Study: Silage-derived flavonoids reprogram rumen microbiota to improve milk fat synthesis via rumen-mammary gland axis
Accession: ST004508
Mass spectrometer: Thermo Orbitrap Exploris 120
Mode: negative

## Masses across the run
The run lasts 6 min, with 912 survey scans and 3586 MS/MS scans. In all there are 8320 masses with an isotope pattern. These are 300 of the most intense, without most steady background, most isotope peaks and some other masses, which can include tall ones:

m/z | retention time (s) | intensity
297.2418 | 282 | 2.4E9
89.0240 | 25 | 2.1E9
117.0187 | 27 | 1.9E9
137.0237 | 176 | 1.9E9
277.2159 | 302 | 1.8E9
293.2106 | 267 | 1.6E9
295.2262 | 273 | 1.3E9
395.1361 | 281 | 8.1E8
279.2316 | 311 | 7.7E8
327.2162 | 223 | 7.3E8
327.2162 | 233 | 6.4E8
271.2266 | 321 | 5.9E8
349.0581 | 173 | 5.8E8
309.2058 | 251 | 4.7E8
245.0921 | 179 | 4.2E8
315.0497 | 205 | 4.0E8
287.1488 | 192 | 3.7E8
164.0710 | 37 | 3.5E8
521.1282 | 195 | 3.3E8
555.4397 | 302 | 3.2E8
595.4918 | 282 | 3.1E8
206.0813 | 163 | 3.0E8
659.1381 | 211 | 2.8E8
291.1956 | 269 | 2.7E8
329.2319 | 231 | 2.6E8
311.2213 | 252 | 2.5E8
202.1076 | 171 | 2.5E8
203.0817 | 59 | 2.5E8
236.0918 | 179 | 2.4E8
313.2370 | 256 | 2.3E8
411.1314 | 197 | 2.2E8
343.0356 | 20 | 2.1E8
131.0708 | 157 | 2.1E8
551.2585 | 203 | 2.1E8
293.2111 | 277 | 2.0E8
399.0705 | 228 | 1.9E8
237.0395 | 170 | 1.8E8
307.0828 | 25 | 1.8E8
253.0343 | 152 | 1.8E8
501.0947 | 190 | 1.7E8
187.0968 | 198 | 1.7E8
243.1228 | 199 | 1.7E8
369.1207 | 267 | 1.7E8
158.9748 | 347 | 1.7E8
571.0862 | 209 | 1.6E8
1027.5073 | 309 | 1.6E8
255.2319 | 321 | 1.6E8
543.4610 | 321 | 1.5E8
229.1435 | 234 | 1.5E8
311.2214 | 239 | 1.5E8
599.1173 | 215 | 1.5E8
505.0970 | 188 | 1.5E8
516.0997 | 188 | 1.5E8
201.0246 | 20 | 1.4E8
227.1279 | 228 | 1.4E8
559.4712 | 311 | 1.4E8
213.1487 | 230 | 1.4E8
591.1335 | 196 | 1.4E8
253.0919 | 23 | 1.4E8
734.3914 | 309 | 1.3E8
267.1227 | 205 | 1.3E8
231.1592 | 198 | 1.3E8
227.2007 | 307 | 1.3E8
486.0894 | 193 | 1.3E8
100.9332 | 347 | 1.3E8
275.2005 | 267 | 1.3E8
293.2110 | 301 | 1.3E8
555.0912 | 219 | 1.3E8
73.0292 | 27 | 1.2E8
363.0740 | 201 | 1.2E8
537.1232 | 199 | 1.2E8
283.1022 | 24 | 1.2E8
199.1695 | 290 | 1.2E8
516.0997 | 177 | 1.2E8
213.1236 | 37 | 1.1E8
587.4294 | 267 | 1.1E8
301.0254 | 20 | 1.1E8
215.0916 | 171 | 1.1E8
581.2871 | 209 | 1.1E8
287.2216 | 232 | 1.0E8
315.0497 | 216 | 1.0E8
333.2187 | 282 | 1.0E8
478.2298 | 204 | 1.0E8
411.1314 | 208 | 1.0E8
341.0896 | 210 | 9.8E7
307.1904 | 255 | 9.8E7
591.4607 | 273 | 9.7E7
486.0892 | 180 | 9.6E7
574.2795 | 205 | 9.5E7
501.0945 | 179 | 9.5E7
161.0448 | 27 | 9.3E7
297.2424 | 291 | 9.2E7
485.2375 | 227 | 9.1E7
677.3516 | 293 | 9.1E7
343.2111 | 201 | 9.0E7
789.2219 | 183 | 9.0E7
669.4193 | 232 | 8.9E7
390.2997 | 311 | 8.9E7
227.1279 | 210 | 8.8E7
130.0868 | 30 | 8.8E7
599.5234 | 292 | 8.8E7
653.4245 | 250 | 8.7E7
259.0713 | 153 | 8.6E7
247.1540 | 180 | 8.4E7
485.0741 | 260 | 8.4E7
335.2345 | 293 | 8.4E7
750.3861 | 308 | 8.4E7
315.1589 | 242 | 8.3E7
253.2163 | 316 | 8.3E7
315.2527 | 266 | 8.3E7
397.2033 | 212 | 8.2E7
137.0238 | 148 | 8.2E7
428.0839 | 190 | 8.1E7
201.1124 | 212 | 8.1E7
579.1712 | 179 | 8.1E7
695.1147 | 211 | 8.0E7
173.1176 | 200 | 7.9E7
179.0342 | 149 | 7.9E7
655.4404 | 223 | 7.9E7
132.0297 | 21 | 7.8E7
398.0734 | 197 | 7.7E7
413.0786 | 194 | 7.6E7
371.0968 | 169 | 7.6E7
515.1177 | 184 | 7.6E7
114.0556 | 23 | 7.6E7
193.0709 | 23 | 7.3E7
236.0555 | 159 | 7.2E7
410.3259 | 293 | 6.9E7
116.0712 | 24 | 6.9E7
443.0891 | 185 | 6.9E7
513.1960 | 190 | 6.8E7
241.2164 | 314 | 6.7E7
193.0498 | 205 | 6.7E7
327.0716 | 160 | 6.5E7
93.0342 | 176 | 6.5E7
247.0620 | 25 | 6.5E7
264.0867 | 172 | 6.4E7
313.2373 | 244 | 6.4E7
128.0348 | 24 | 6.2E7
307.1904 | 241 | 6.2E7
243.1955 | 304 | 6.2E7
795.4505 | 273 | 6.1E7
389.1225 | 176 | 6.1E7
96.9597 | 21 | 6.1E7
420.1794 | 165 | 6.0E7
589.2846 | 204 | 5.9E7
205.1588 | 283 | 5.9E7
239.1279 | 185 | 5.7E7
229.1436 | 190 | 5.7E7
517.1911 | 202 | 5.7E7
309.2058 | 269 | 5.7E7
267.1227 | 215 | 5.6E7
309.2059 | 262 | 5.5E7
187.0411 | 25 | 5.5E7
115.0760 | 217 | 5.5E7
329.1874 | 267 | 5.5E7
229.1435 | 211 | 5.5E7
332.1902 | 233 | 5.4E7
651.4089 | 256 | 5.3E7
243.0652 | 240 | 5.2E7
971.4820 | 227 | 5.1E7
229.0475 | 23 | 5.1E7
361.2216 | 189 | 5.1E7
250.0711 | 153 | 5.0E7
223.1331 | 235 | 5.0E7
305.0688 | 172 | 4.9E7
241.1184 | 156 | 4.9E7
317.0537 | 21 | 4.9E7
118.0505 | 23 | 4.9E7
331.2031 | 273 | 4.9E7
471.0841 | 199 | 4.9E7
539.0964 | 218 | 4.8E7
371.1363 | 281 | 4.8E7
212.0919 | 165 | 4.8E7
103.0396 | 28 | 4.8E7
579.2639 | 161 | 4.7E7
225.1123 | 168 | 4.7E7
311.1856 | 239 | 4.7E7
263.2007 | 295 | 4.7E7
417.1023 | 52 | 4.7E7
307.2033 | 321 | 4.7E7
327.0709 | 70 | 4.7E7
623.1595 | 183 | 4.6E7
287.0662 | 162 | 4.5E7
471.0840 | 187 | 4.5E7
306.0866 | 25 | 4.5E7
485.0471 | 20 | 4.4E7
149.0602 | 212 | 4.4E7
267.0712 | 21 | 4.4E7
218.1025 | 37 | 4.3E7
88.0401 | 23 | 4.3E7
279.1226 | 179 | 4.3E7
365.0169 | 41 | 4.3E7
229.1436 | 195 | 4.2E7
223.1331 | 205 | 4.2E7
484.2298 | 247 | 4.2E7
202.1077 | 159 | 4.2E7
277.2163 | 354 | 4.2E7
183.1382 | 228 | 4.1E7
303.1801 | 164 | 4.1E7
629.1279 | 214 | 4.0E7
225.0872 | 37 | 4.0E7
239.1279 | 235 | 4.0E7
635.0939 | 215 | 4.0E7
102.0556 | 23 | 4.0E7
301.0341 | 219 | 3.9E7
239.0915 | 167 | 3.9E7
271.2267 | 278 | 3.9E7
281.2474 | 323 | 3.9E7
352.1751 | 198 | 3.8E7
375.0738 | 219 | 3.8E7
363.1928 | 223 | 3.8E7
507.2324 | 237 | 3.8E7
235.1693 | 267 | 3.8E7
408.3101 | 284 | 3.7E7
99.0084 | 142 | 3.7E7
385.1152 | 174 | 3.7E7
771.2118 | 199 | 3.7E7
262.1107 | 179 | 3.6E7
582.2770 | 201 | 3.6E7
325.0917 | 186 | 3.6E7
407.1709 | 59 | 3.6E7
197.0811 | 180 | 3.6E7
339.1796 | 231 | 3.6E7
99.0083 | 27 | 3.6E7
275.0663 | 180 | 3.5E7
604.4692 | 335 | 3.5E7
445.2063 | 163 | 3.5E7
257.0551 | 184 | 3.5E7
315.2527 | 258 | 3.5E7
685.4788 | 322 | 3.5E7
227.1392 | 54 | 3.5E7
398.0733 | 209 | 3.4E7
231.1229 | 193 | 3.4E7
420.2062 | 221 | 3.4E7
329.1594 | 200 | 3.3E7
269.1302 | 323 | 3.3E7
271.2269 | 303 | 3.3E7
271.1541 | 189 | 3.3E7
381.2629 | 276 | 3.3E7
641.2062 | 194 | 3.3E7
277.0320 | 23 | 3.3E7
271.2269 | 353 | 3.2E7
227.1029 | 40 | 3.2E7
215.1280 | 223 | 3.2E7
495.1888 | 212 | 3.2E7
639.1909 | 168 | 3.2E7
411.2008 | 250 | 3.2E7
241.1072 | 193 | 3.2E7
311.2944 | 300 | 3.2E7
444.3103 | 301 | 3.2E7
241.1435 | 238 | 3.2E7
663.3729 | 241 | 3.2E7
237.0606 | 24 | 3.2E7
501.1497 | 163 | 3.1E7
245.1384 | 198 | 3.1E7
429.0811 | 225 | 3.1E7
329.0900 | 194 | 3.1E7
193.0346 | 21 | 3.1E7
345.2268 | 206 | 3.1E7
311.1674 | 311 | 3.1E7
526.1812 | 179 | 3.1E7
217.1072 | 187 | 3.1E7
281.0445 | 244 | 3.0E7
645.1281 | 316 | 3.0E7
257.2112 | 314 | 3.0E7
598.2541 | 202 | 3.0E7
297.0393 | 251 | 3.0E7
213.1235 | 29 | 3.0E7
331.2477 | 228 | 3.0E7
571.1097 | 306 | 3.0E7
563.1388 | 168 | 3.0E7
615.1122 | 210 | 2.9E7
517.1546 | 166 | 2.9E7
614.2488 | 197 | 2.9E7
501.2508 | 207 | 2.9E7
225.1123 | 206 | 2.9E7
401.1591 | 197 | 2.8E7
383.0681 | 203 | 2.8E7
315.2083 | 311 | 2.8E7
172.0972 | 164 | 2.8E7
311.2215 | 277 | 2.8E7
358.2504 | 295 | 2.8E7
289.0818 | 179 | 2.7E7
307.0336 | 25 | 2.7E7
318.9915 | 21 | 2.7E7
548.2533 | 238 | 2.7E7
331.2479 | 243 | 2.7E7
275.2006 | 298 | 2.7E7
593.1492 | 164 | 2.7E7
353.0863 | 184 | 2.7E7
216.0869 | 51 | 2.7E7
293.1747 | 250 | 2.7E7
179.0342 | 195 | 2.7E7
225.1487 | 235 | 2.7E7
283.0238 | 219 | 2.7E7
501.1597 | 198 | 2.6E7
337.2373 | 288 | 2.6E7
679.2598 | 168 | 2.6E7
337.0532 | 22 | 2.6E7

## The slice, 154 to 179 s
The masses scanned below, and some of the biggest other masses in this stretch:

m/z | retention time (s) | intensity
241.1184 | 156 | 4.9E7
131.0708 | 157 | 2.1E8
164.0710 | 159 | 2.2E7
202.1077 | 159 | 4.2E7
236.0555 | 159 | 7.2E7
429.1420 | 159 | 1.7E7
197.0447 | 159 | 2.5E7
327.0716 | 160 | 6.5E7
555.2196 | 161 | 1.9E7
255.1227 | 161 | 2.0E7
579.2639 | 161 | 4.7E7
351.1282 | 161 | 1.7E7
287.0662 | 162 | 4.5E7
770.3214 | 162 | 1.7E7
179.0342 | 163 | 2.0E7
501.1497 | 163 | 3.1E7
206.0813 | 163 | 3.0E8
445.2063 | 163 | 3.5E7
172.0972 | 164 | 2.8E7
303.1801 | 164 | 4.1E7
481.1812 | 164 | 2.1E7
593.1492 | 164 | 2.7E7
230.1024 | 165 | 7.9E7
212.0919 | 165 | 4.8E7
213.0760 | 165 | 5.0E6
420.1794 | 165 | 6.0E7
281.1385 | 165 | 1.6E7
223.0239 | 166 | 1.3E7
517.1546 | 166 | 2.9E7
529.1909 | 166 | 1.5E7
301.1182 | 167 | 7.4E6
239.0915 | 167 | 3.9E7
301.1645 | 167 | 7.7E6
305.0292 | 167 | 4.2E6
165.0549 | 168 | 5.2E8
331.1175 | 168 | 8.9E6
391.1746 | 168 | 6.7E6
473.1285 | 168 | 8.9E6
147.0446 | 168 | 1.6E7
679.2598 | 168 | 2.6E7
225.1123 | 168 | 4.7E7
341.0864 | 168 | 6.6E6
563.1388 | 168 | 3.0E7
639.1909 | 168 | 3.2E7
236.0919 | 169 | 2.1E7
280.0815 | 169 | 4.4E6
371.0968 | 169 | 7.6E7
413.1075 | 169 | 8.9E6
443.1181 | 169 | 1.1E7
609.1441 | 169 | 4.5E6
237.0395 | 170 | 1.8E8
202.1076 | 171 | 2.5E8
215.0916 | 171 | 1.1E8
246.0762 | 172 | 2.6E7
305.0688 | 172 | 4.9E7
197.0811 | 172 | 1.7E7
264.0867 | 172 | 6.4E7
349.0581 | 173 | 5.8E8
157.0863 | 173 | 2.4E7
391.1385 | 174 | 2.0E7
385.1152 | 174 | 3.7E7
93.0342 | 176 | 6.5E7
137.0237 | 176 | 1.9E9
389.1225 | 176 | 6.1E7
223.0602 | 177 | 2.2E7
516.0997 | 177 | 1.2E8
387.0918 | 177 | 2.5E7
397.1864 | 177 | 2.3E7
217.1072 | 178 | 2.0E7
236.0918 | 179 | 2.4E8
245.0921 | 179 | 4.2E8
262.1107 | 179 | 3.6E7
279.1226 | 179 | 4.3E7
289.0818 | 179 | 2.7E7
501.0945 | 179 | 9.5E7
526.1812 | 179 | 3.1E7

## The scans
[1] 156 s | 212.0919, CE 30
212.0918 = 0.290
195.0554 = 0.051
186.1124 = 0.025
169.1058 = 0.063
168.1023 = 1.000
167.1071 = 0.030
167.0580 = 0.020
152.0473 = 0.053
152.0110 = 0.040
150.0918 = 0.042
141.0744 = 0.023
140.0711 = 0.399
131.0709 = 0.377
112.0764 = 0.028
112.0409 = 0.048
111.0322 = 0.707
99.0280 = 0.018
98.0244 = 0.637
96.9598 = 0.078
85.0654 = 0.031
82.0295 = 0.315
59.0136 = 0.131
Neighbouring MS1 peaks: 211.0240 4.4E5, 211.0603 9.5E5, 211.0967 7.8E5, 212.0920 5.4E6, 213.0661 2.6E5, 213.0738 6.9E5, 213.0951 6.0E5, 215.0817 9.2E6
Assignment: The ion is C10H14NO4-.
Annotated peaks: m/z 59.0136 C2H3O2-; m/z 82.0295 C4H4NO-; m/z 98.0244 C4H4NO2-; m/z 111.0322 C5H5NO2-•; m/z 112.0409 C5H6NO2-; m/z 131.0709 C6H11O3-; m/z 140.0711 C7H10NO2-; m/z 150.0918 C9H12NO-; m/z 168.1023 C9H14NO2-; m/z 212.0918 C10H14NO4- precursor

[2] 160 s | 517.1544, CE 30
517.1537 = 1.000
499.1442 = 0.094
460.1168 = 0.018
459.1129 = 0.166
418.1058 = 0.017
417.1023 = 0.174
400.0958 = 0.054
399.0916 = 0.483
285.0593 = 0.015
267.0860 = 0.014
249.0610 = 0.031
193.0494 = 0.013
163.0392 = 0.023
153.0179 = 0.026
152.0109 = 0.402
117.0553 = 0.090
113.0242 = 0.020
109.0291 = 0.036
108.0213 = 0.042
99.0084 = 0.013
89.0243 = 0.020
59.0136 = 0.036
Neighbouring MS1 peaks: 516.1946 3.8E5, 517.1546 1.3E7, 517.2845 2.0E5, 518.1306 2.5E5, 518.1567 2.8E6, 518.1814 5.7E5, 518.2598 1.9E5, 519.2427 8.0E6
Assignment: C22H29O14-; most likely C22H30O14 as [M-H]-. No structure assigned.
Annotated peaks: m/z 59.0136 C2H3O2-; m/z 89.0243 C3H5O3-; m/z 109.0291 C6H5O2-; m/z 113.0242 C5H5O3-; m/z 117.0553 C5H9O3-; m/z 152.0109 C7H4O4-•; m/z 153.0179 C7H5O4-; m/z 163.0392 C9H7O3-; m/z 249.0610 C9H13O8-; m/z 399.0916 C17H19O11-; m/z 417.1023 C17H21O12-; m/z 459.1129 C19H23O13-; m/z 499.1442 C22H27O13-; m/z 517.1537 C22H29O14- precursor
Chance of each structure for C22H30O14 [M-H]-: CC(C)(O)CC(=O)OCC1(O)COC(OC2C(Oc3ccc(O)c(C(=O)O)c3)OCC(O)C2O)C1O (in silico) (0.21); not listed (0.79)

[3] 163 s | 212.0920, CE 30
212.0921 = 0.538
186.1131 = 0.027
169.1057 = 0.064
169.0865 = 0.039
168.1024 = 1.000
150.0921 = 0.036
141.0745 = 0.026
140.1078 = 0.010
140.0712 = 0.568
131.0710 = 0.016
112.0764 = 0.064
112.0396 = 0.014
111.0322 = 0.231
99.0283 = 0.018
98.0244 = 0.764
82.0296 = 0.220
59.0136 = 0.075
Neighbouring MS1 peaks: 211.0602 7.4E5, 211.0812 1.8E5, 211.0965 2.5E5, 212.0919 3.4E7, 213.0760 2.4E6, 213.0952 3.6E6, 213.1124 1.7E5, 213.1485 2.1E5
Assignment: The ion is C10H14NO4-.
Annotated peaks: m/z 59.0136 C2H3O2-; m/z 82.0296 C4H4NO-; m/z 98.0244 C4H4NO2-; m/z 111.0322 C5H5NO2-•; m/z 112.0764 C6H10NO-; m/z 140.0712 C7H10NO2-; m/z 168.1024 C9H14NO2-; m/z 212.0921 C10H14NO4- precursor

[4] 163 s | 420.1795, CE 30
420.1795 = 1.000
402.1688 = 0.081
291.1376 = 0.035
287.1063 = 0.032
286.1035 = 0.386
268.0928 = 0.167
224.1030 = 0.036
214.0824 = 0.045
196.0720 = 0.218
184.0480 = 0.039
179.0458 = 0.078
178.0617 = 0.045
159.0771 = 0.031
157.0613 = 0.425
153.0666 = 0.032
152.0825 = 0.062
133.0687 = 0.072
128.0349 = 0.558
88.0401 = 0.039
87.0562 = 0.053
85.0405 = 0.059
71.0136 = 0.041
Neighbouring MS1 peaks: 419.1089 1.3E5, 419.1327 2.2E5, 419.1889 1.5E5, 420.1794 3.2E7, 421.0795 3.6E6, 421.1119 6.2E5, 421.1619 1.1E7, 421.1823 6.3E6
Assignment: C17H30N3O7S-; most likely C17H31N3O7S as [M-H]-. No structure assigned.
Annotated peaks: m/z 71.0136 C3H3O2-; m/z 85.0405 C3H5N2O-; m/z 87.0562 C3H7N2O-; m/z 88.0401 C3H6NO2-; m/z 128.0349 C5H6NO3-; m/z 133.0687 C6H13OS-; m/z 152.0825 C7H10N3O-; m/z 153.0666 C7H9N2O2-; m/z 157.0613 C6H9N2O3-; m/z 159.0771 C6H11N2O3-; m/z 178.0617 C8H8N3O2-; m/z 179.0458 C8H7N2O3-; m/z 196.0720 C8H10N3O3-; m/z 214.0824 C8H12N3O4-; m/z 224.1030 C10H14N3O3-; m/z 268.0928 C11H14N3O5-; m/z 286.1035 C11H16N3O6-; m/z 291.1376 C12H23N2O4S-; m/z 402.1688 C17H28N3O6S-; m/z 420.1795 C17H30N3O7S- precursor

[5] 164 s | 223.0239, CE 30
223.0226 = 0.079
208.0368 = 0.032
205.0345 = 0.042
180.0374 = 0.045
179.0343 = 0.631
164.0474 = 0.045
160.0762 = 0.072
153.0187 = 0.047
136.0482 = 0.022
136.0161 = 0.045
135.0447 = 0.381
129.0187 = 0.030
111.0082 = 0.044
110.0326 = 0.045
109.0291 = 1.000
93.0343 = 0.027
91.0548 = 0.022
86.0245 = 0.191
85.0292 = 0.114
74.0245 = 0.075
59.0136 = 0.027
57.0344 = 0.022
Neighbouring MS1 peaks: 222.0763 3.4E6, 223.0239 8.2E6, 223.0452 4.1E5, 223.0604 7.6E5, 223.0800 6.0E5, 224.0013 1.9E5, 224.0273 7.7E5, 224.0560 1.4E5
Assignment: The ion is C10H7O6-.
Annotated peaks: m/z 109.0291 C6H5O2-; m/z 111.0082 C5H3O3-; m/z 135.0447 C8H7O2-; m/z 153.0187 C7H5O4-; m/z 179.0343 C9H7O4-; m/z 223.0226 C10H7O6- precursor

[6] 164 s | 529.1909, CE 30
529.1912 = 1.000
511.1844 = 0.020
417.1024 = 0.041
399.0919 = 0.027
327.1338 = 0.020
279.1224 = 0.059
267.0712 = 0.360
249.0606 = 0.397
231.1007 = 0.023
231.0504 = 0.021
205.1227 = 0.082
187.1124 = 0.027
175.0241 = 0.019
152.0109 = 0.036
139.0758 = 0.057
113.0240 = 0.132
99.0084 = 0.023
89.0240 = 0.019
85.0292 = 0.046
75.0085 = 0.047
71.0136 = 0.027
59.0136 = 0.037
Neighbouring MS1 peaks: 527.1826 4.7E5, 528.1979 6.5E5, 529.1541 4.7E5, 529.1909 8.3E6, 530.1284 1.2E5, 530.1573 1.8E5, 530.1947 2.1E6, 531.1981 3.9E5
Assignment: The ion is C24H33O13-.
Annotated peaks: m/z 59.0136 C2H3O2-; m/z 71.0136 C3H3O2-; m/z 75.0085 C2H3O3-; m/z 85.0292 C4H5O2-; m/z 89.0240 C3H5O3-; m/z 99.0084 C4H3O3-; m/z 113.0240 C5H5O3-; m/z 139.0758 C8H11O2-; m/z 175.0241 C6H7O6-; m/z 187.1124 C13H15O-; m/z 205.1227 C13H17O2-; m/z 231.0504 C9H11O7-; m/z 249.0606 C9H13O8-; m/z 267.0712 C9H15O9-; m/z 279.1224 C15H19O5-; m/z 399.0919 C17H19O11-; m/z 417.1024 C17H21O12-; m/z 529.1912 C24H33O13- precursor

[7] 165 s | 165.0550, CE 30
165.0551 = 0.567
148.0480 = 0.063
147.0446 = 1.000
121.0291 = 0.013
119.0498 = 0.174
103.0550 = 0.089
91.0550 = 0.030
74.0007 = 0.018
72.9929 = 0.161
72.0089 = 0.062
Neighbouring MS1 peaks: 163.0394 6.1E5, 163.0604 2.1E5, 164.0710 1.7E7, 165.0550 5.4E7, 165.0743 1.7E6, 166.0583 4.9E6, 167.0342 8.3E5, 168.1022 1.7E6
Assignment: [M-H]-, C9H10O3, O=C(O)C(O)Cc1ccccc1, 3-phenyllactic acid [level 2] The isomer Tropic acid (O=C(O)C(CO)c1ccccc1) fits about as well.
Annotated peaks: m/z 72.9929 C2HO3-; m/z 91.0550 C7H7-; m/z 103.0550 C8H7-; m/z 119.0498 C8H7O-; m/z 147.0446 C9H7O2-; m/z 165.0551 C9H9O3- precursor

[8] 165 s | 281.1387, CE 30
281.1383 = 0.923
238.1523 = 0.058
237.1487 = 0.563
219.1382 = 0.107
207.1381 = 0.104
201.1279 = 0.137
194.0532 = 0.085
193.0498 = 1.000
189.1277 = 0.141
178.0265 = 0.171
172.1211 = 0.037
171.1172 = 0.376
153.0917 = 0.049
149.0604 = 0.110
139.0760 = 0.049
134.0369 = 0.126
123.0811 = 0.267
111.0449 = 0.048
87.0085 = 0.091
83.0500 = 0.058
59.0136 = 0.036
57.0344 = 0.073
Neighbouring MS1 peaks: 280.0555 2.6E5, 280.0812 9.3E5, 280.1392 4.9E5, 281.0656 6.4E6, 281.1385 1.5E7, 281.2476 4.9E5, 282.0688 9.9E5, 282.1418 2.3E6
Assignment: C15H21O5-; most likely C15H22O5 as [M-H]-. No structure assigned.
Annotated peaks: m/z 57.0344 C3H5O-; m/z 83.0500 C5H7O-; m/z 87.0085 C3H3O3-; m/z 111.0449 C6H7O2-; m/z 123.0811 C8H11O-; m/z 134.0369 C8H6O2-•; m/z 139.0760 C8H11O2-; m/z 149.0604 C9H9O2-; m/z 153.0917 C9H13O2-; m/z 171.1172 C13H15-; m/z 178.0265 C9H6O4-•; m/z 189.1277 C13H17O-; m/z 193.0498 C10H9O4-; m/z 201.1279 C14H17O-; m/z 207.1381 C13H19O2-; m/z 219.1382 C14H19O2-; m/z 237.1487 C14H21O3-; m/z 281.1383 C15H21O5- precursor
Chance of each structure for C15H22O5 [M-H]-: CC(C=CC1(O)C2(C)COC1(C)CC(O)C2)=CC(=O)O (0.48); not listed (0.52)

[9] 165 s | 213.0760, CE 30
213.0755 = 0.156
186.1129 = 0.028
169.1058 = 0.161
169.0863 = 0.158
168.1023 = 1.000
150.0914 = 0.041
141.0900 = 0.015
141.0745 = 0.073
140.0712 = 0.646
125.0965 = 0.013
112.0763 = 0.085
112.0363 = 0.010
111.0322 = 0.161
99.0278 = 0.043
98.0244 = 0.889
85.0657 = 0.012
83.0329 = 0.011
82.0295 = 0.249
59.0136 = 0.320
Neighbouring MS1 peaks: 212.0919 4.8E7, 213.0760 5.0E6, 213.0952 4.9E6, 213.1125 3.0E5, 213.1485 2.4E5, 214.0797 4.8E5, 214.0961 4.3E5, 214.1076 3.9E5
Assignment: Tentative composition C10H13O5-. Much of the strong signal is not assigned to this ion. The spectrum may be mixed.

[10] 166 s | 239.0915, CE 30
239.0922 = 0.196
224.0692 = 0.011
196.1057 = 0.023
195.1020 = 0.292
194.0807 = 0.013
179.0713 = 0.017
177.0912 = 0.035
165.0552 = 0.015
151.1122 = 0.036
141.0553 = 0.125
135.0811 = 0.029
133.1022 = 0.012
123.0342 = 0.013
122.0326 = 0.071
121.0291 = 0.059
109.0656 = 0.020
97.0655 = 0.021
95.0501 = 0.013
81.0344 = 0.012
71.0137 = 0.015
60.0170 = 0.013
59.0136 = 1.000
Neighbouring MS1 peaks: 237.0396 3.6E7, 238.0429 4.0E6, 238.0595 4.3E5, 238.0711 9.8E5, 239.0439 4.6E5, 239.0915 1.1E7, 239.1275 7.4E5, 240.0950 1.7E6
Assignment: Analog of 12-hydroxyjasmonic acid (O=C(O)CC1CCC(=O)C1CC=CCCO); mass difference +13.9793, +O -H2. That gives C12H16O5 ([M-H]-). The formula is firmer than the structure.
Annotated peaks: m/z 59.0136 C2H3O2-; m/z 71.0137 C3H3O2-; m/z 81.0344 C5H5O-; m/z 95.0501 C6H7O-; m/z 97.0655 C6H9O-; m/z 135.0811 C9H11O-; m/z 151.1122 C10H15O-; m/z 177.0912 C11H13O2-; m/z 179.0713 C10H11O3-; m/z 195.1020 C11H15O3-; m/z 239.0922 C12H15O5- precursor

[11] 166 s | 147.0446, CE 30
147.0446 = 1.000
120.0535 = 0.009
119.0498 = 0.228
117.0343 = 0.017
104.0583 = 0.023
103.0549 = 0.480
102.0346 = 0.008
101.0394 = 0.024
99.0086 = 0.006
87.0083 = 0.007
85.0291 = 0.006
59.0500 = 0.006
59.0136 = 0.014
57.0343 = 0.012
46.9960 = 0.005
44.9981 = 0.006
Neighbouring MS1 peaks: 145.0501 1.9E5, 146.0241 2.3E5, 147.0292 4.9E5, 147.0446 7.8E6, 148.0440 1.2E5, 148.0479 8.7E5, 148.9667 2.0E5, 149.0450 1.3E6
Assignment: Comes out with scan 7, and the two masses fit one molecule, C9H10O3, as [M-H]- there and [M-H-H2O]- here. The ion is then C9H7O2-.
Annotated peaks: m/z 101.0394 C8H5-; m/z 103.0549 C8H7-; m/z 119.0498 C8H7O-; m/z 147.0446 C9H7O2- precursor

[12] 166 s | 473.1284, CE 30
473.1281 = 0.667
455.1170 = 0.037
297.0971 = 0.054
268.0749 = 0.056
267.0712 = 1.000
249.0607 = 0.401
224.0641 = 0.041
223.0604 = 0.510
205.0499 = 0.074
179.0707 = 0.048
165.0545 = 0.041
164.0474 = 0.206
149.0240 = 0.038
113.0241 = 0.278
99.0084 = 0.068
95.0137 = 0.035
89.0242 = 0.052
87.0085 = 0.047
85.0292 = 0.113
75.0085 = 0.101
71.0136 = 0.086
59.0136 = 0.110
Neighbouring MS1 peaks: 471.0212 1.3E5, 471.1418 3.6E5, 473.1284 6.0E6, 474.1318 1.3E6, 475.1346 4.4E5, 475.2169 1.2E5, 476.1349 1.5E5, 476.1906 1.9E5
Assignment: The ion is C20H25O13-. Class: Organooxygen compounds.
Annotated peaks: m/z 59.0136 C2H3O2-; m/z 71.0136 C3H3O2-; m/z 75.0085 C2H3O3-; m/z 85.0292 C4H5O2-; m/z 87.0085 C3H3O3-; m/z 89.0242 C3H5O3-; m/z 99.0084 C4H3O3-; m/z 113.0241 C5H5O3-; m/z 164.0474 C9H8O3-•; m/z 165.0545 C9H9O3-; m/z 179.0707 C10H11O3-; m/z 205.0499 C11H9O4-; m/z 223.0604 C11H11O5-; m/z 249.0607 C9H13O8-; m/z 267.0712 C9H15O9-; m/z 297.0971 C14H17O7-; m/z 473.1281 C20H25O13- precursor

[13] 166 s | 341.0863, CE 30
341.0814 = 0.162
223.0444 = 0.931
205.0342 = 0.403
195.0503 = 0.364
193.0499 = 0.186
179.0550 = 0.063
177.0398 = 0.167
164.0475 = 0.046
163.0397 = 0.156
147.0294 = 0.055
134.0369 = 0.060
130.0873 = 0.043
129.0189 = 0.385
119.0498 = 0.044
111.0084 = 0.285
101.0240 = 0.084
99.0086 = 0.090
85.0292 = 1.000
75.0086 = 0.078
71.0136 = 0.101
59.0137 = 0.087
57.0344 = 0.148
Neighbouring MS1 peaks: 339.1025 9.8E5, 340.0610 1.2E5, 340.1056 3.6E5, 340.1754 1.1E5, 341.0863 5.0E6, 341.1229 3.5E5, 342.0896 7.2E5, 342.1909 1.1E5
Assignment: C15H17O9-; most likely C15H18O9 as [M-H]-. No structure assigned.
Annotated peaks: m/z 57.0344 C3H5O-; m/z 59.0137 C2H3O2-; m/z 71.0136 C3H3O2-; m/z 75.0086 C2H3O3-; m/z 85.0292 C4H5O2-; m/z 99.0086 C4H3O3-; m/z 101.0240 C4H5O3-; m/z 111.0084 C5H3O3-; m/z 119.0498 C8H7O-; m/z 129.0189 C5H5O4-; m/z 147.0294 C5H7O5-; m/z 163.0397 C9H7O3-; m/z 177.0398 C6H9O6-; m/z 179.0550 C6H11O6-; m/z 193.0499 C10H9O4-; m/z 195.0503 C6H11O7-; m/z 205.0342 C7H9O7-; m/z 223.0444 C7H11O8-

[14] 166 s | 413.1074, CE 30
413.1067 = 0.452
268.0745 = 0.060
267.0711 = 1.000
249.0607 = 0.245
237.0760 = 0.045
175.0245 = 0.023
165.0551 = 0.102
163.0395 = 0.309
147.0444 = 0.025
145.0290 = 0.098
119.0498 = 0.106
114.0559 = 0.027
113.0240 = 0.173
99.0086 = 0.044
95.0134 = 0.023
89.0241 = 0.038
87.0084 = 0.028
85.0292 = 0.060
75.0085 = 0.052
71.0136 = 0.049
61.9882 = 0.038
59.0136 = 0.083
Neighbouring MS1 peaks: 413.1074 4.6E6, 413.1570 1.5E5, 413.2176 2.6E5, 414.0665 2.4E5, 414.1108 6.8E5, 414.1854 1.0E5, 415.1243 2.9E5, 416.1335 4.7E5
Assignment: The ion is C18H21O11-.
Annotated peaks: m/z 59.0136 C2H3O2-; m/z 71.0136 C3H3O2-; m/z 75.0085 C2H3O3-; m/z 85.0292 C4H5O2-; m/z 99.0086 C4H3O3-; m/z 113.0240 C5H5O3-; m/z 119.0498 C8H7O-; m/z 145.0290 C9H5O2-; m/z 163.0395 C9H7O3-; m/z 165.0551 C9H9O3-; m/z 237.0760 C12H13O5-; m/z 249.0607 C9H13O8-; m/z 267.0711 C9H15O9-; m/z 413.1067 C18H21O11- precursor

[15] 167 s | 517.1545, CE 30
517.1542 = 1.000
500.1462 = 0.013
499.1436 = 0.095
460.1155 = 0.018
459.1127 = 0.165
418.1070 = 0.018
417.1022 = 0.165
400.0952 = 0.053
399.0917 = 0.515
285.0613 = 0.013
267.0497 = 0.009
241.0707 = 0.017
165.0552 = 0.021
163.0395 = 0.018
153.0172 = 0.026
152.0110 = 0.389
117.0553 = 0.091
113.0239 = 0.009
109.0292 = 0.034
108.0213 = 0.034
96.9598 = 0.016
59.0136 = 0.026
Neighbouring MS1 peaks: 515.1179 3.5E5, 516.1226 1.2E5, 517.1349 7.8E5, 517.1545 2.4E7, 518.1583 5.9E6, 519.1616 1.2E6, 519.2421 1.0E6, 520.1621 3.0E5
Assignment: C22H29O14-; most likely C22H30O14 as [M-H]-. No structure assigned.
Annotated peaks: m/z 59.0136 C2H3O2-; m/z 109.0292 C6H5O2-; m/z 117.0553 C5H9O3-; m/z 152.0110 C7H4O4-•; m/z 165.0552 C9H9O3-; m/z 399.0917 C17H19O11-; m/z 417.1022 C17H21O12-; m/z 459.1127 C19H23O13-; m/z 499.1436 C22H27O13-; m/z 517.1542 C22H29O14- precursor
Chance of each structure for C22H30O14 [M-H]-: CC(C)(O)CC(=O)OCC1(O)COC(OC2C(Oc3ccc(O)c(C(=O)O)c3)OCC(O)C2O)C1O (in silico) (0.21); not listed (0.79)

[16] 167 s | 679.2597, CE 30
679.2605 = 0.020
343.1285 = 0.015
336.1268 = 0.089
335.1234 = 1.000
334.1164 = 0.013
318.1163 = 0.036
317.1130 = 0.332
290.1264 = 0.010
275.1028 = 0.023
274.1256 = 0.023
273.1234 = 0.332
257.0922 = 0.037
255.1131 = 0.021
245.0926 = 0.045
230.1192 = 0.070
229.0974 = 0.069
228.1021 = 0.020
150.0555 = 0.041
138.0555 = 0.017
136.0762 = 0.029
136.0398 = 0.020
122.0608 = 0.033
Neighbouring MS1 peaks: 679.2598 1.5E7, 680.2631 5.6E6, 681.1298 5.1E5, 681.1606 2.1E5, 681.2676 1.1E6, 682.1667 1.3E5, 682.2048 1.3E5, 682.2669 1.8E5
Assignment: Formula candidates: C34H39N4O11- 0.18. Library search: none.

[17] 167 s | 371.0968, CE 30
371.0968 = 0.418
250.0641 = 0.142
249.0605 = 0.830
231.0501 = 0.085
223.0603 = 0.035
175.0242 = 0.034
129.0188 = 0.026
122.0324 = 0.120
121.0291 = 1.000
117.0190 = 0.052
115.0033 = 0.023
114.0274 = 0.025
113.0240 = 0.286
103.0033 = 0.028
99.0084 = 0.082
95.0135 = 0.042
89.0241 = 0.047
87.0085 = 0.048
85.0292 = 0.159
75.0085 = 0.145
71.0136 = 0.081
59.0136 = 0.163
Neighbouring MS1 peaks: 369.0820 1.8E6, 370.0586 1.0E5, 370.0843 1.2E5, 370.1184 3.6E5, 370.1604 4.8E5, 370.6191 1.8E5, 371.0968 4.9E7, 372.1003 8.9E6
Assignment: 6-(3-benzoyloxy-2-hydroxypropoxy)-3,4,5-trihydroxyoxane-2-carboxylic acid, C16H20O10, [M-H]-, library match (level 2). SMILES O=C(OCC(O)COC1OC(C(=O)O)C(O)C(O)C1O)c1ccccc1 Regioisomers cannot be ruled out by MS2.
Annotated peaks: m/z 59.0136 C2H3O2-; m/z 71.0136 C3H3O2-; m/z 75.0085 C2H3O3-; m/z 85.0292 C4H5O2-; m/z 87.0085 C3H3O3-; m/z 89.0241 C3H5O3-; m/z 95.0135 C5H3O2-; m/z 99.0084 C4H3O3-; m/z 103.0033 C3H3O4-; m/z 113.0240 C5H5O3-; m/z 115.0033 C4H3O4-; m/z 117.0190 C4H5O4-; m/z 121.0291 C7H5O2-; m/z 129.0188 C5H5O4-; m/z 175.0242 C6H7O6-; m/z 231.0501 C9H11O7-; m/z 249.0605 C9H13O8-; m/z 371.0968 C16H19O10- precursor

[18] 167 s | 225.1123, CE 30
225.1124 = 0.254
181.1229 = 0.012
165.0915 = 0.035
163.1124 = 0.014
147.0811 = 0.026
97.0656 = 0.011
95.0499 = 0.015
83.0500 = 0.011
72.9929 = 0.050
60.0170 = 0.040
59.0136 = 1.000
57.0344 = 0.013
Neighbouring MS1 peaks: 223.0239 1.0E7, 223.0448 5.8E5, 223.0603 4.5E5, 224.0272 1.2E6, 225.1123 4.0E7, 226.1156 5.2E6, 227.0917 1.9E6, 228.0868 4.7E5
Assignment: The ion is C12H17O4-.
Annotated peaks: m/z 59.0136 C2H3O2-; m/z 72.9929 C2HO3-; m/z 225.1124 C12H17O4- precursor

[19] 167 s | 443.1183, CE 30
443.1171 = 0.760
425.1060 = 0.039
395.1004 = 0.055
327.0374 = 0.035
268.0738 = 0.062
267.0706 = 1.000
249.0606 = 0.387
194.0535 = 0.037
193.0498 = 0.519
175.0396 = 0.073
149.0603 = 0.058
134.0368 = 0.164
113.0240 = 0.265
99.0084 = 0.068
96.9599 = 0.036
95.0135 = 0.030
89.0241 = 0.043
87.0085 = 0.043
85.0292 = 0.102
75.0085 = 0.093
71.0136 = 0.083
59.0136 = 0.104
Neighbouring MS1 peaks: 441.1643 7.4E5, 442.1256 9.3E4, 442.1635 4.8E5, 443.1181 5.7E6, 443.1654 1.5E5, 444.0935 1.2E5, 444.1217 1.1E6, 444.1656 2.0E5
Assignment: The ion is C19H23O12-.
Annotated peaks: m/z 59.0136 C2H3O2-; m/z 71.0136 C3H3O2-; m/z 75.0085 C2H3O3-; m/z 85.0292 C4H5O2-; m/z 87.0085 C3H3O3-; m/z 89.0241 C3H5O3-; m/z 99.0084 C4H3O3-; m/z 113.0240 C5H5O3-; m/z 134.0368 C8H6O2-•; m/z 149.0603 C9H9O2-; m/z 175.0396 C10H7O3-; m/z 193.0498 C10H9O4-; m/z 249.0606 C9H13O8-; m/z 267.0706 C9H15O9-; m/z 443.1171 C19H23O12- precursor

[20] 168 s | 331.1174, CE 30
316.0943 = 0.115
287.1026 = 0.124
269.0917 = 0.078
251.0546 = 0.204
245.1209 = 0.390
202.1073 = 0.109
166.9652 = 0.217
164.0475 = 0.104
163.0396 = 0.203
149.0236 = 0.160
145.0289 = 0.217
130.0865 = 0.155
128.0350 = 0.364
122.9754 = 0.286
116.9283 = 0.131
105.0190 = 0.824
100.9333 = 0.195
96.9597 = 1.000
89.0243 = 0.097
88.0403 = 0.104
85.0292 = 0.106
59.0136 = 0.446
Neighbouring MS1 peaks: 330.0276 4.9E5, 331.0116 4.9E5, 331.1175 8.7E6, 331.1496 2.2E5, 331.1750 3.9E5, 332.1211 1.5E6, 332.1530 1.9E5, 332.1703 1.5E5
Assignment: The ion is C18H19O6-. Another ion of the same compound would help confirm this.

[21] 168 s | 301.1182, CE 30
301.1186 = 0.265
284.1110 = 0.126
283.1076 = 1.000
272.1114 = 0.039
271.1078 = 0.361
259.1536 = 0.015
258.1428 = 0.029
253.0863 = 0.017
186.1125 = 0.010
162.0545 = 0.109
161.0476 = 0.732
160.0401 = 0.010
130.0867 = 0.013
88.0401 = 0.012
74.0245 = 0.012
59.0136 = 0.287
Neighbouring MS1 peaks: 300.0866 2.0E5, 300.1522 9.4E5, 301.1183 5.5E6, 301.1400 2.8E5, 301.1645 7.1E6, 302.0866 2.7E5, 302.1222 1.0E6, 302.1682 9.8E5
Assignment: C16H17N2O4-; most likely C16H18N2O4 as [M-H]-. No structure assigned. This scan alone may not settle the call. The spectrum may be mixed.
Annotated peaks: m/z 59.0136 C2H3O2-; m/z 161.0476 C9H7NO2-•; m/z 271.1078 C15H15N2O3-; m/z 283.1076 C16H15N2O3-; m/z 301.1186 C16H17N2O4- precursor
Chance of each structure for C16H18N2O4 [M-H]-: Cc1ncc(CO)c(C2NCCc3cc(O)c(O)cc32)c1O (0.19); COc1cc(C2Cc3c(ccc(O)c3O)C(CN)O2)ccn1 (0.04); not listed (0.77)

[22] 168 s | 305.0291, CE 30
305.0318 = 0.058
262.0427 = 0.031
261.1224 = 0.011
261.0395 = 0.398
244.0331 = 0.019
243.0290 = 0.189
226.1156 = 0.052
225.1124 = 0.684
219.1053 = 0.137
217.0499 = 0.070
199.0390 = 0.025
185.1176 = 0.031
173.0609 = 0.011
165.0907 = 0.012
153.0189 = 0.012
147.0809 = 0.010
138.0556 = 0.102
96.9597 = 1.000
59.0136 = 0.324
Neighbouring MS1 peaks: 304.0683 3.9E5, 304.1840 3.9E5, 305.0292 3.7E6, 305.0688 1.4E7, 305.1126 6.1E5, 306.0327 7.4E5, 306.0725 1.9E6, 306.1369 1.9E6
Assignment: Tentative composition C14H9O8-. The spectrum may be mixed.

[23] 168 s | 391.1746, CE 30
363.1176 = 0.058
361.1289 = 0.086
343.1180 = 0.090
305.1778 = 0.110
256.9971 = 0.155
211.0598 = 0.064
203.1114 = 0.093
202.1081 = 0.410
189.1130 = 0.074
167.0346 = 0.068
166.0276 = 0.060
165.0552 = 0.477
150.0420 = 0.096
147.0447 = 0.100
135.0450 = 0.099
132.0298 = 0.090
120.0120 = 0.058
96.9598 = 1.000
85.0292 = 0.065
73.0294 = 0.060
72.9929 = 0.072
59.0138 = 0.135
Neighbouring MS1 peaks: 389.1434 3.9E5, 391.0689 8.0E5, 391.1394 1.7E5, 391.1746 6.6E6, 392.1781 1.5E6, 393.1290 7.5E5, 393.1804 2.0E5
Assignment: Tentative composition C21H27O7-.

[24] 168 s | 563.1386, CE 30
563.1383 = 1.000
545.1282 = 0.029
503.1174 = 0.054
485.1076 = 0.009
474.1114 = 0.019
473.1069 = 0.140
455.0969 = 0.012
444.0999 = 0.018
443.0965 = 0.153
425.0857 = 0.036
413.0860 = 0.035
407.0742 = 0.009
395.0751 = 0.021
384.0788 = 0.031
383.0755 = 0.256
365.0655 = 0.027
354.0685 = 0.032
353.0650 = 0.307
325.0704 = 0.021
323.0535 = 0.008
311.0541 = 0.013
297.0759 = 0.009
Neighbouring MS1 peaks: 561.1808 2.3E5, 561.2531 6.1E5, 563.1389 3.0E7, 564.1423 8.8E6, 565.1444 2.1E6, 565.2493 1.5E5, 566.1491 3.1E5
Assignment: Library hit: Isoschaftoside; C26H28O14; [M-H]-; O=c1cc(-c2ccc(O)cc2)oc2c(C3OC(CO)C(O)C(O)C3O)c(O)c(C3OCC(O)C(O)C3O)c(O)c12. Alternative with the same formula: Schaftoside (O=c1cc(-c2ccc(O)cc2)oc2c(C3OCC(O)C(O)C3O)c(O)c(C3OC(CO)C(O)C(O)C3O)c(O)c12).
Annotated peaks: m/z 297.0759 C17H13O5-; m/z 311.0541 C17H11O6-; m/z 325.0704 C18H13O6-; m/z 353.0650 C19H13O7-; m/z 365.0655 C20H13O7-; m/z 383.0755 C20H15O8-; m/z 395.0751 C21H15O8-; m/z 413.0860 C21H17O9-; m/z 425.0857 C22H17O9-; m/z 443.0965 C22H19O10-; m/z 455.0969 C23H19O10-; m/z 473.1069 C23H21O11-; m/z 485.1076 C24H21O11-; m/z 503.1174 C24H23O12-; m/z 545.1282 C26H25O13-; m/z 563.1383 C26H27O14- precursor

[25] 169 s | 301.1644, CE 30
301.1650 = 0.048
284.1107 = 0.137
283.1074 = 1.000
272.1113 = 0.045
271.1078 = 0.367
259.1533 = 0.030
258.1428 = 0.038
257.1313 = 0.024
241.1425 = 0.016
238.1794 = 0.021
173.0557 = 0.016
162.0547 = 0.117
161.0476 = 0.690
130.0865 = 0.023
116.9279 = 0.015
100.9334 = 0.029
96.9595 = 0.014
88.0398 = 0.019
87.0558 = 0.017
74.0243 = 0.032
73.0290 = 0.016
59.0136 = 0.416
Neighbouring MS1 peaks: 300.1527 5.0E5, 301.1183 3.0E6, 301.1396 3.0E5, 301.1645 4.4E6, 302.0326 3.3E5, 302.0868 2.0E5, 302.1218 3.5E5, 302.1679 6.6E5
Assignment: Tentative composition C15H25O6-. Much of the strong signal is not assigned to this ion.

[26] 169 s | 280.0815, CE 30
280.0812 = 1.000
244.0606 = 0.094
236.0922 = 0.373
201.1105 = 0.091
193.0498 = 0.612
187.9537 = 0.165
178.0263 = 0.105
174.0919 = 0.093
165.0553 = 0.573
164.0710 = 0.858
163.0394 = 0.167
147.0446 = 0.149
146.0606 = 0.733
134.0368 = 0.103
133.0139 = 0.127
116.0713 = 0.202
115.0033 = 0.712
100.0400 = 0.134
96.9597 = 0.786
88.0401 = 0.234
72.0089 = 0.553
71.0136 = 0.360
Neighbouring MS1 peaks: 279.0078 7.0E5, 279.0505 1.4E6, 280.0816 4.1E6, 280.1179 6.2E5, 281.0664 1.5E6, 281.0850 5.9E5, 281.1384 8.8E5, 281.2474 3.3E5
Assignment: C13H14NO6-; most likely C13H15NO6 as [M-H]-. No structure assigned.
Annotated peaks: m/z 71.0136 C3H3O2-; m/z 72.0089 C2H2NO2-; m/z 88.0401 C3H6NO2-; m/z 100.0400 C4H6NO2-; m/z 115.0033 C4H3O4-; m/z 116.0713 C5H10NO2-; m/z 133.0139 C4H5O5-; m/z 134.0368 C8H6O2-•; m/z 146.0606 C9H8NO-; m/z 147.0446 C9H7O2-; m/z 163.0394 C9H7O3-; m/z 164.0710 C9H10NO2-; m/z 165.0553 C9H9O3-; m/z 174.0919 C11H12NO-; m/z 178.0263 C9H6O4-•; m/z 193.0498 C10H9O4-; m/z 236.0922 C12H14NO4-; m/z 244.0606 C13H10NO4-; m/z 280.0812 C13H14NO6- precursor
Chance of each structure for C13H15NO6 [M-H]-: O=C(O)CC(NC(=O)C(O)Cc1ccccc1)C(=O)O (in silico) (0.13); 2-[(1-carboxy-2-phenylethyl)amino]butanedioic acid, O=C(O)CC(NC(Cc1ccccc1)C(=O)O)C(=O)O (0.04); not listed (0.83)

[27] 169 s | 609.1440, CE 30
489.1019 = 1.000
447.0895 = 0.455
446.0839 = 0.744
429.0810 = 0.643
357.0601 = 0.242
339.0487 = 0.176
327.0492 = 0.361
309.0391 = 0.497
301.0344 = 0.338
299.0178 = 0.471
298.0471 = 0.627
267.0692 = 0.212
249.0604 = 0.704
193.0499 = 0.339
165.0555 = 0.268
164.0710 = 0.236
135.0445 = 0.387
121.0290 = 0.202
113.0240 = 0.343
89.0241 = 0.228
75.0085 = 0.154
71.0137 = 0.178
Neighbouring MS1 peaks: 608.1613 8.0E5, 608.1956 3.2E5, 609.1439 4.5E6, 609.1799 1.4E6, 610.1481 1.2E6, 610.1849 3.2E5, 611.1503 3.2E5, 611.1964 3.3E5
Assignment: Appears at about the same time as scan 24, and together they fit one molecule, C26H28O14, as [M-H]- there and [M+HCOO]- here. The ion is then C27H29O16-.
Annotated peaks: m/z 71.0137 C3H3O2-; m/z 75.0085 C2H3O3-; m/z 89.0241 C3H5O3-; m/z 113.0240 C5H5O3-; m/z 121.0290 C7H5O2-; m/z 135.0445 C8H7O2-; m/z 165.0555 C9H9O3-; m/z 193.0499 C10H9O4-; m/z 249.0604 C9H13O8-; m/z 298.0471 C16H10O6-•; m/z 301.0344 C15H9O7-; m/z 309.0391 C17H9O6-; m/z 327.0492 C17H11O7-; m/z 357.0601 C18H13O8-; m/z 429.0810 C21H17O10-; m/z 446.0839 C21H18O11-•; m/z 489.1019 C23H21O12-

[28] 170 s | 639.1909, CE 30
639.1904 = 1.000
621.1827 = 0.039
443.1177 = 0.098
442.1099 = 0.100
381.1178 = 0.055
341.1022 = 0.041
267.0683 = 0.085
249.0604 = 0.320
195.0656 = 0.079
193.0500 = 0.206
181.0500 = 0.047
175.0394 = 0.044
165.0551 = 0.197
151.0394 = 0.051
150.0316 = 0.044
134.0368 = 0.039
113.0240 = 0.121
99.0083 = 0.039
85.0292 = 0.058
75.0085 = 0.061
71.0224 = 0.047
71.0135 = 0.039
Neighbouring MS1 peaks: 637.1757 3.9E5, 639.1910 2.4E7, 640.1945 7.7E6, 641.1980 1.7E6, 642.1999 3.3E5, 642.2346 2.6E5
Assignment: C29H35O16-; most likely C29H36O16 as [M-H]-. No structure assigned.
Annotated peaks: m/z 71.0135 C3H3O2-; m/z 75.0085 C2H3O3-; m/z 85.0292 C4H5O2-; m/z 99.0083 C4H3O3-; m/z 113.0240 C5H5O3-; m/z 134.0368 C8H6O2-•; m/z 150.0316 C8H6O3-•; m/z 151.0394 C8H7O3-; m/z 165.0551 C9H9O3-; m/z 175.0394 C10H7O3-; m/z 181.0500 C9H9O4-; m/z 193.0500 C10H9O4-; m/z 195.0656 C10H11O4-; m/z 249.0604 C9H13O8-; m/z 341.1022 C19H17O6-; m/z 381.1178 C18H21O9-; m/z 442.1099 C19H22O12-•; m/z 443.1177 C19H23O12-; m/z 639.1904 C29H35O16- precursor
Chance of each structure for C29H36O16 [M-H]-: COc1cc(C(O)C(CO)Oc2ccc(C=CC(=O)OCC(O)COC3OC(C(=O)O)C(O)C(O)C3O)cc2OC)ccc1O (0.43); not listed (0.57)

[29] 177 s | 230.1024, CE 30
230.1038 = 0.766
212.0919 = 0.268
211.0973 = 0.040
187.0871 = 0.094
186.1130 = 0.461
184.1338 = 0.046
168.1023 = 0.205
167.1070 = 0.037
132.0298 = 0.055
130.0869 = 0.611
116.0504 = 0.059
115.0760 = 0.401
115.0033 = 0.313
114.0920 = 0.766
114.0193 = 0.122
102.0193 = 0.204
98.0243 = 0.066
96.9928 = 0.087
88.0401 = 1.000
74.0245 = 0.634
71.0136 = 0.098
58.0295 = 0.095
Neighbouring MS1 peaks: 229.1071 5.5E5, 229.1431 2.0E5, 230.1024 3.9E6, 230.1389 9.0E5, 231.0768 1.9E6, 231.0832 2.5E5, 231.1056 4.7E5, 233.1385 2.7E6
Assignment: Tentatively Asp-C6:0, CCCCCC(=O)NC(CC(=O)O)C(=O)O or a related isomer (C10H17NO5, [M-H]-). Class: Carboxylic acids and derivatives.
Annotated peaks: m/z 58.0295 C2H4NO-; m/z 71.0136 C3H3O2-; m/z 74.0245 C2H4NO2-; m/z 88.0401 C3H6NO2-; m/z 96.9928 C4HO3-; m/z 98.0243 C4H4NO2-; m/z 102.0193 C3H4NO3-; m/z 114.0193 C4H4NO3-; m/z 114.0920 C6H12NO-; m/z 115.0033 C4H3O4-; m/z 115.0760 C6H11O2-; m/z 116.0504 C8H6N-; m/z 130.0869 C6H12NO2-; m/z 132.0298 C4H6NO4-; m/z 168.1023 C9H14NO2-; m/z 186.1130 C9H16NO3-; m/z 212.0919 C10H14NO4-; m/z 230.1038 C10H16NO5- precursor
Chance of each structure for C10H17NO5 [M-H]-: Asp-C6:0, CCCCCC(=O)NC(CC(=O)O)C(=O)O (0.40); 2-(3-methylpentanoylamino)butanedioic acid, CCC(C)CC(=O)NC(CC(=O)O)C(=O)O (0.05); 2-(4-methylpentanoylamino)butanedioic acid, CC(C)CCC(=O)NC(CC(=O)O)C(=O)O (in silico) (0.04); 2-(2,3-dimethylbutanoylamino)butanedioic acid, CC(C)C(C)C(=O)NC(CC(=O)O)C(=O)O (0.03); not listed (0.48)

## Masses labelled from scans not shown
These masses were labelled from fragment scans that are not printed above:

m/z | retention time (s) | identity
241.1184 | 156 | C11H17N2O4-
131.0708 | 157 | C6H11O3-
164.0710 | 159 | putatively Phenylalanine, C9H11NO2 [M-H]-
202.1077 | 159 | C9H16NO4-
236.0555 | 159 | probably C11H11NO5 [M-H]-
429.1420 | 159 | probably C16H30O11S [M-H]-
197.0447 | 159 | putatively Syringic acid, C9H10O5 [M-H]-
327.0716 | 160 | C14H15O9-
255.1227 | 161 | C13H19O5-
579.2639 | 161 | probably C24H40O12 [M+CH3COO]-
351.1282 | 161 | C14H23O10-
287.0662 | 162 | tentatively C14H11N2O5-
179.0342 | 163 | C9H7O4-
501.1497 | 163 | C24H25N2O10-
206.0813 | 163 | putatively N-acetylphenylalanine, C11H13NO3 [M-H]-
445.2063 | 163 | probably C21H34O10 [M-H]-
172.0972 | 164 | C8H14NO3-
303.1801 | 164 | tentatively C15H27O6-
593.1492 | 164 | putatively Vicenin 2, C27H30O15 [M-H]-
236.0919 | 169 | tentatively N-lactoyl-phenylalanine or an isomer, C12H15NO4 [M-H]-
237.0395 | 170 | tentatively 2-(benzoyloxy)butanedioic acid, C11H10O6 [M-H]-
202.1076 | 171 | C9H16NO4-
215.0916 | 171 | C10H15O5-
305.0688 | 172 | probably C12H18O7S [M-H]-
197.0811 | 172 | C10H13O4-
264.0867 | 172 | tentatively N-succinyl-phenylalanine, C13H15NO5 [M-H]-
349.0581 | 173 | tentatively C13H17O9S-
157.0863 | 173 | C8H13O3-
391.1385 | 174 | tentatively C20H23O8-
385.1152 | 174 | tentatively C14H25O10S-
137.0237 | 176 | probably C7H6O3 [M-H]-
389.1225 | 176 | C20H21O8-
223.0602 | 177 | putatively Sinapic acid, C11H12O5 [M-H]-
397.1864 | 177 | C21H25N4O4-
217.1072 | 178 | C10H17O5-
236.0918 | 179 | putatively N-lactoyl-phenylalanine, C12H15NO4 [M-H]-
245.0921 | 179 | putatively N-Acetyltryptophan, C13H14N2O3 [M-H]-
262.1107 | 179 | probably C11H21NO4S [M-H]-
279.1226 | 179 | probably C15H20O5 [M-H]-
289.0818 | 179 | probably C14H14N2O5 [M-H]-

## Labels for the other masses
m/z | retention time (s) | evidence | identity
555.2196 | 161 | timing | probably [M+Cl]- of the molecule that gives 579.2639 (C24H40O12)
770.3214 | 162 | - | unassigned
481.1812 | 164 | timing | probably [M+Cl]- of the molecule that gives 445.2063 (C21H34O10)
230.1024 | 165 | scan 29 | tentatively Asp-C6:0 or an isomer, C10H17NO5 [M-H]-
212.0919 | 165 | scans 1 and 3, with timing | probably [M-H-H2O]- of the molecule that gives 230.1024 (tentatively Asp-C6:0 or an isomer)
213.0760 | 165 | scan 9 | tentatively C10H13O5- (the spectrum may be mixed)
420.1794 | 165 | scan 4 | probably C17H31N3O7S [M-H]-
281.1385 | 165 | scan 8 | probably C15H22O5 [M-H]-
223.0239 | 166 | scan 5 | C10H7O6-
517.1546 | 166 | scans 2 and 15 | probably C22H30O14 [M-H]-
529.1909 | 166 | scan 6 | C24H33O13-
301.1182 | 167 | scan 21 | probably C16H18N2O4 [M-H]- (the spectrum may be mixed)
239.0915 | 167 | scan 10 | probably C12H16O5 [M-H]-
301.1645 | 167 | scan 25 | tentatively C15H25O6- (the spectrum may be mixed)
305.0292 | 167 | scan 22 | tentatively C14H9O8- (the spectrum may be mixed)
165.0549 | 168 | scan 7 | putatively 3-phenyllactic acid or an isomer, C9H10O3 [M-H]-
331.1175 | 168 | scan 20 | probably C18H19O6-
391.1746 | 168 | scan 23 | tentatively C21H27O7-
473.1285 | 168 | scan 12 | C20H25O13-
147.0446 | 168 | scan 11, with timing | probably [M-H-H2O]- of the molecule that gives 165.0549 (putatively 3-phenyllactic acid or an isomer)
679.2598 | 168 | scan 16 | unassigned
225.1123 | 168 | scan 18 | C12H17O4-
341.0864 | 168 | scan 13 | probably C15H18O9 [M-H]-
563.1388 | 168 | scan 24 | putatively Isoschaftoside or an isomer, C26H28O14 [M-H]-
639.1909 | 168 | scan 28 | probably C29H36O16 [M-H]-
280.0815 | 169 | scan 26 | probably C13H15NO6 [M-H]-
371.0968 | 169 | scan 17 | putatively 6-(3-benzoyloxy-2-hydroxypropoxy)-3,4,5-trihydroxyoxane-2-carboxylic acid or an isomer, C16H20O10 [M-H]-
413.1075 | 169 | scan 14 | C18H21O11-
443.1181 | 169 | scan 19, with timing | C19H23O12-, probably an in-source fragment of the molecule that gives 639.1909 (C29H36O16)
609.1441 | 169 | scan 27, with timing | probably [M+HCOO]- of the molecule that gives 563.1388 (putatively Isoschaftoside or an isomer)
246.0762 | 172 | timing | probably [M-H-H2O]- of the molecule that gives 264.0867 (tentatively N-succinyl-phenylalanine)
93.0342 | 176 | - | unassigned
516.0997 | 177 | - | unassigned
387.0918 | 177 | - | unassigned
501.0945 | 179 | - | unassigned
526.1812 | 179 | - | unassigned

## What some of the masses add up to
- At 161 s, 2 masses probably come from one molecule, C24H40O12: 579.2639 [M+CH3COO]- and 555.2196 [M+Cl]-.
- At 163 s, 2 masses probably come from one molecule, C21H34O10: 445.2063 [M-H]- and 481.1812 [M+Cl]-.
- At 165 s, 2 masses probably come from one molecule, tentatively Asp-C6:0 or an isomer (C10H17NO5): 230.1024 [M-H]- and 212.0919 [M-H-H2O]-.
- At 168 s, 2 masses probably come from one molecule, putatively 3-phenyllactic acid or an isomer (C9H10O3): 165.0549 [M-H]- and 147.0446 [M-H-H2O]-.
- At 168 s, 2 masses probably come from one molecule, putatively Isoschaftoside or an isomer (C26H28O14): 563.1388 [M-H]- and 609.1441 [M+HCOO]-.
- At 168 s, 2 masses probably come from one molecule, C29H36O16: 639.1909 [M-H]- and 443.1181 fragment.
- At 172 s, 2 masses probably come from one molecule, tentatively N-succinyl-phenylalanine (C13H15NO5): 264.0867 [M-H]- and 246.0762 [M-H-H2O]-.